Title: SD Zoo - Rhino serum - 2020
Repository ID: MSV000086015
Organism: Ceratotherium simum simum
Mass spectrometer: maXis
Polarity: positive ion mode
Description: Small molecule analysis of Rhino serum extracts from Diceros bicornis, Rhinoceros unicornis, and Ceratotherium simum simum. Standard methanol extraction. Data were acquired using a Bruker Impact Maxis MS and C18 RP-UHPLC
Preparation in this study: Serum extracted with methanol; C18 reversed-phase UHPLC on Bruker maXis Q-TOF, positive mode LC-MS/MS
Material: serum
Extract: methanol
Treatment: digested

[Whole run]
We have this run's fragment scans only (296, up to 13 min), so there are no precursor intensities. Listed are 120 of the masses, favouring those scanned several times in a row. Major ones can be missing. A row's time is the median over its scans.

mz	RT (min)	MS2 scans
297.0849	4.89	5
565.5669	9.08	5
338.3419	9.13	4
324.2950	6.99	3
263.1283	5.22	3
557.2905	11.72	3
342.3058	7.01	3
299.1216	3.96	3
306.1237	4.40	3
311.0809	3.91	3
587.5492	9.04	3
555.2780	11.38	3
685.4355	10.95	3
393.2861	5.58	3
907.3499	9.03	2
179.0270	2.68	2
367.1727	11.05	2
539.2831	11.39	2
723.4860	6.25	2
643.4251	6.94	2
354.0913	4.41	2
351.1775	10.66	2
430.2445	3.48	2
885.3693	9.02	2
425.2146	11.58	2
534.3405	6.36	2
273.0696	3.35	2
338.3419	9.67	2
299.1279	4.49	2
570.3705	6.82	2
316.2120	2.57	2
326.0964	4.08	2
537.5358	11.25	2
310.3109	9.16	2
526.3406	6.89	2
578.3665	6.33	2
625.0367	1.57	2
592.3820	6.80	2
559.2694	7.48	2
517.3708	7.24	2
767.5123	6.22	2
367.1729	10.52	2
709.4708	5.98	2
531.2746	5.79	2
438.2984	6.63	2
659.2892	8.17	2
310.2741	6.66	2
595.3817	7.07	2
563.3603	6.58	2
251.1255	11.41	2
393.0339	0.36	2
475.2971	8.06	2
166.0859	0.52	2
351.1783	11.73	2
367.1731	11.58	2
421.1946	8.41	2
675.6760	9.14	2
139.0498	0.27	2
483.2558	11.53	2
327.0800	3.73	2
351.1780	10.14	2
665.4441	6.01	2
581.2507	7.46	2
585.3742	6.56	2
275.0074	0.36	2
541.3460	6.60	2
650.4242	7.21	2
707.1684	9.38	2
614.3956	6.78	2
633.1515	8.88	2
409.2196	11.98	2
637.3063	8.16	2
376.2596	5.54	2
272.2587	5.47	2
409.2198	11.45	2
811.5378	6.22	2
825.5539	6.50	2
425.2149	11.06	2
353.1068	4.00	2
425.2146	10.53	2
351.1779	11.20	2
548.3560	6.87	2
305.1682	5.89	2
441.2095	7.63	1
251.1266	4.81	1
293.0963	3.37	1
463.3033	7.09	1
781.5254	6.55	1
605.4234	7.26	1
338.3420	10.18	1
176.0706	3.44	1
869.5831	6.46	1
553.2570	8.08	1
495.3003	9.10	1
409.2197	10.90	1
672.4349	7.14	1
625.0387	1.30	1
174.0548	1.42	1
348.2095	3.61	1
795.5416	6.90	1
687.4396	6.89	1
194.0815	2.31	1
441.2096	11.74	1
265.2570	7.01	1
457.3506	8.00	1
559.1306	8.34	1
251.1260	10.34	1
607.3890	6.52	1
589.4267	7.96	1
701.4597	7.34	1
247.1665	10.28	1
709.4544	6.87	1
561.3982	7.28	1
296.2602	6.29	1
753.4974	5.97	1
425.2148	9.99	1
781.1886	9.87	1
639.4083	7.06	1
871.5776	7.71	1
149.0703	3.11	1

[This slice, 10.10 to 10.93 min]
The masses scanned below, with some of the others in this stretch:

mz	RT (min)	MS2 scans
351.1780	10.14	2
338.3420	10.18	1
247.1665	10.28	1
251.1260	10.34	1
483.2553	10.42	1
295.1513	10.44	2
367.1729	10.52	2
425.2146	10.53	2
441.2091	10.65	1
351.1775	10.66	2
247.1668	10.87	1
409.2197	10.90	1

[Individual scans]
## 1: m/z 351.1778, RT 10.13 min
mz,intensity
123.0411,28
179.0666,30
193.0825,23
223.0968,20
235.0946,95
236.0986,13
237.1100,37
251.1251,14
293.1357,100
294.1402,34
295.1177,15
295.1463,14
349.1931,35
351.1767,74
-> Ion C17H28NaO6+, likely [M+Na]+ of C17H28O6; structure open. Estimated probability 0.82.
Peak formulas, by exact mass:
351.1767 precursor
251.1251 C12H20NaO4+
235.0946 C11H16NaO4+
223.0968 C12H15O4+
193.0825 C9H14NaO3+
179.0666 C8H12NaO3+
123.0411 C5H8NaO2+

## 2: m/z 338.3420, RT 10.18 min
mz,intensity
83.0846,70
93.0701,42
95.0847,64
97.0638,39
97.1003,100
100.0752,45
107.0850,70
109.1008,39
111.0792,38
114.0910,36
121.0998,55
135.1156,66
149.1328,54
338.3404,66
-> Ion C22H44NO+, likely [M+H]+ of C22H43NO; structure open. Estimated probability 0.95. Class: Fatty Acyls.
Peak formulas, by exact mass:
338.3404 precursor
149.1328 C11H17+
135.1156 C10H15+
121.0998 C9H13+
114.0910 C6H12NO+
111.0792 C7H11O+
109.1008 C8H13+
107.0850 C8H11+
100.0752 C5H10NO+
97.1003 C7H13+
97.0638 C6H9O+
95.0847 C7H11+
93.0701 C7H9+
83.0846 C6H11+

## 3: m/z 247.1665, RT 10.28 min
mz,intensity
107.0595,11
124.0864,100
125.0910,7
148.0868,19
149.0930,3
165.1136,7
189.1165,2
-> Tentative composition C12H19N6+. Estimated probability 0.74.
Peak formulas, by exact mass:
165.1136 C8H13N4+ loss of C4H6N2
148.0868 C8H10N3+ loss of C4H9N3
124.0864 C6H10N3+
107.0595 C6H7N2+

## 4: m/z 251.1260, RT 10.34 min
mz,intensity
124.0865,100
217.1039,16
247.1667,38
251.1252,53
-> Tentative composition C12H20NaO4+. A better scan would help confirm this.

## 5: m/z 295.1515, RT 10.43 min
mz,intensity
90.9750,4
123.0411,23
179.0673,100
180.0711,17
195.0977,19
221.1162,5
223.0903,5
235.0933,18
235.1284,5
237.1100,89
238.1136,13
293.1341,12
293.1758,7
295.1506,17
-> Tentative composition C14H24NaO5+. Estimated probability 0.80.
Peak formulas, by exact mass:
295.1506 precursor
235.1284 C12H20NaO3+ loss of C2H4O2
235.0933 C11H16NaO4+ loss of C3H8O
221.1162 C13H17O3+
195.0977 C9H16NaO3+
179.0673 C8H12NaO3+
123.0411 C5H8NaO2+
Candidates for C14H24O5 [M+Na]+, with the chance of each:
1,2-bis[(4S)-2,2-dimethyl-1,3-dioxolan-4-yl]but-3-en-2-ol, C=CC(O)(CC1COC(C)(C)O1)C1COC(C)(C)O1: 0.16
none of these: 0.84

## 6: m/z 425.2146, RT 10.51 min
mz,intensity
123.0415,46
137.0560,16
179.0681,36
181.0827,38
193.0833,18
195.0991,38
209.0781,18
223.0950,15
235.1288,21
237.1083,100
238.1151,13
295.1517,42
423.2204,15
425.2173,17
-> Ion C20H34NaO8+, likely [M+Na]+ of C20H34O8; structure open. Estimated probability 0.90.
Peak formulas, by exact mass:
425.2173 precursor
237.1083 C11H18NaO4+
235.1288 C12H20NaO3+
223.0950 C12H15O4+
209.0781 C9H14NaO4+
195.0991 C9H16NaO3+
193.0833 C9H14NaO3+
181.0827 C8H14NaO3+
179.0681 C8H12NaO3+
137.0560 C6H10NaO2+
123.0415 C5H8NaO2+

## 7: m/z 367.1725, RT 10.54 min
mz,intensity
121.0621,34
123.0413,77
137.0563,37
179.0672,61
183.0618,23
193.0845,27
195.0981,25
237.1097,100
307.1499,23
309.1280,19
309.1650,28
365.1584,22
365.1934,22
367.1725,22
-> Ion C17H28NaO7+, likely [M+Na]+ of C17H28O7; structure open. Estimated probability 0.81.
Peak formulas, by exact mass:
367.1725 precursor
309.1650 C15H26NaO5+ loss of C2H2O2
309.1280 C14H22NaO6+ loss of C3H6O
307.1499 C15H24NaO5+ loss of C2H4O2
237.1097 C11H18NaO4+
195.0981 C9H16NaO3+
193.0845 C11H13O3+
183.0618 C7H12NaO4+
179.0672 C8H12NaO3+
137.0563 C6H10NaO2+
123.0413 C5H8NaO2+
121.0621 C6H10NaO+

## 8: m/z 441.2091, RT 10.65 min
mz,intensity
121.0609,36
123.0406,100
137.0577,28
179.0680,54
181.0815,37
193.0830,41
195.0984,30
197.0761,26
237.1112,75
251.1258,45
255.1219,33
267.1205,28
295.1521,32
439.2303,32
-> Ion C20H34NaO9+, likely [M+Na]+ of C20H34O9; structure open. Estimated probability 0.84.
Peak formulas, by exact mass:
255.1219 C13H19O5+
237.1112 C13H17O4+
195.0984 C9H16NaO3+
193.0830 C9H14NaO3+
179.0680 C8H12NaO3+
137.0577 C6H10NaO2+
123.0406 C5H8NaO2+

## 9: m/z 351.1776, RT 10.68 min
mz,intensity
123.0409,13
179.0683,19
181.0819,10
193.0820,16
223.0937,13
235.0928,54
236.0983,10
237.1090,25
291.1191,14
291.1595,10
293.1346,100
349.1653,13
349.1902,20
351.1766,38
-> Ion C17H28NaO6+, likely [M+Na]+ of C17H28O6; structure open. Estimated probability 0.83.
Peak formulas, by exact mass:
351.1766 precursor
293.1346 C14H22NaO5+ loss of C3H6O
291.1595 C17H23O4+
291.1191 C14H20NaO5+ loss of C3H8O
237.1090 C11H18NaO4+
235.0928 C11H16NaO4+
223.0937 C10H16NaO4+
193.0820 C9H14NaO3+
181.0819 C8H14NaO3+
179.0683 C8H12NaO3+
123.0409 C5H8NaO2+

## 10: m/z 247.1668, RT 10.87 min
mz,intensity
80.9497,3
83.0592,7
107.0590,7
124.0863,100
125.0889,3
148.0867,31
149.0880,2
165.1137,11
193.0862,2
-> Tentative composition C12H19N6+. Estimated probability 0.74.
Peak formulas, by exact mass:
165.1137 C8H13N4+ loss of C4H6N2
148.0867 C8H10N3+ loss of C4H9N3
124.0863 C6H10N3+
83.0592 C4H7N2+

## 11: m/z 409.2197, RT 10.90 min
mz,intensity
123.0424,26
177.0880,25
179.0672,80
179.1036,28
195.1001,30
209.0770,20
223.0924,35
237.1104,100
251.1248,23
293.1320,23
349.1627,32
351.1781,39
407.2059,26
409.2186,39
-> Tentative composition C20H34NaO7+. A better scan would help confirm this. Estimated probability 0.72.
Peak formulas, by exact mass:
409.2186 precursor
349.1627 C17H26NaO6+ loss of C3H8O
251.1248 C12H20NaO4+
237.1104 C13H17O4+
223.0924 C10H16NaO4+
209.0770 C9H14NaO4+
195.1001 C11H15O3+
179.1036 C9H16NaO2+
179.0672 C8H12NaO3+
177.0880 C9H14NaO2+

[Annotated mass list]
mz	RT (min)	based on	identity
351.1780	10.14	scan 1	probably C17H28O6 [M+Na]+
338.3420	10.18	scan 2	probably C22H43NO [M+H]+
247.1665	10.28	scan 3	tentatively C12H19N6+
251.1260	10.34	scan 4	tentatively C12H20NaO4+
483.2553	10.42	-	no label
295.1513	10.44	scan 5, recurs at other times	tentatively C14H24NaO5+ (perhaps background, or a peak's tail)
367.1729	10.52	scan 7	probably C17H28O7 [M+Na]+
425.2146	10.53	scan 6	probably C20H34O8 [M+Na]+
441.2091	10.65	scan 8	probably C20H34O9 [M+Na]+
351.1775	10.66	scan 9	probably C17H28O6 [M+Na]+
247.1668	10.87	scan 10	tentatively C12H19N6+
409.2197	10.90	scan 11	tentatively C20H34NaO7+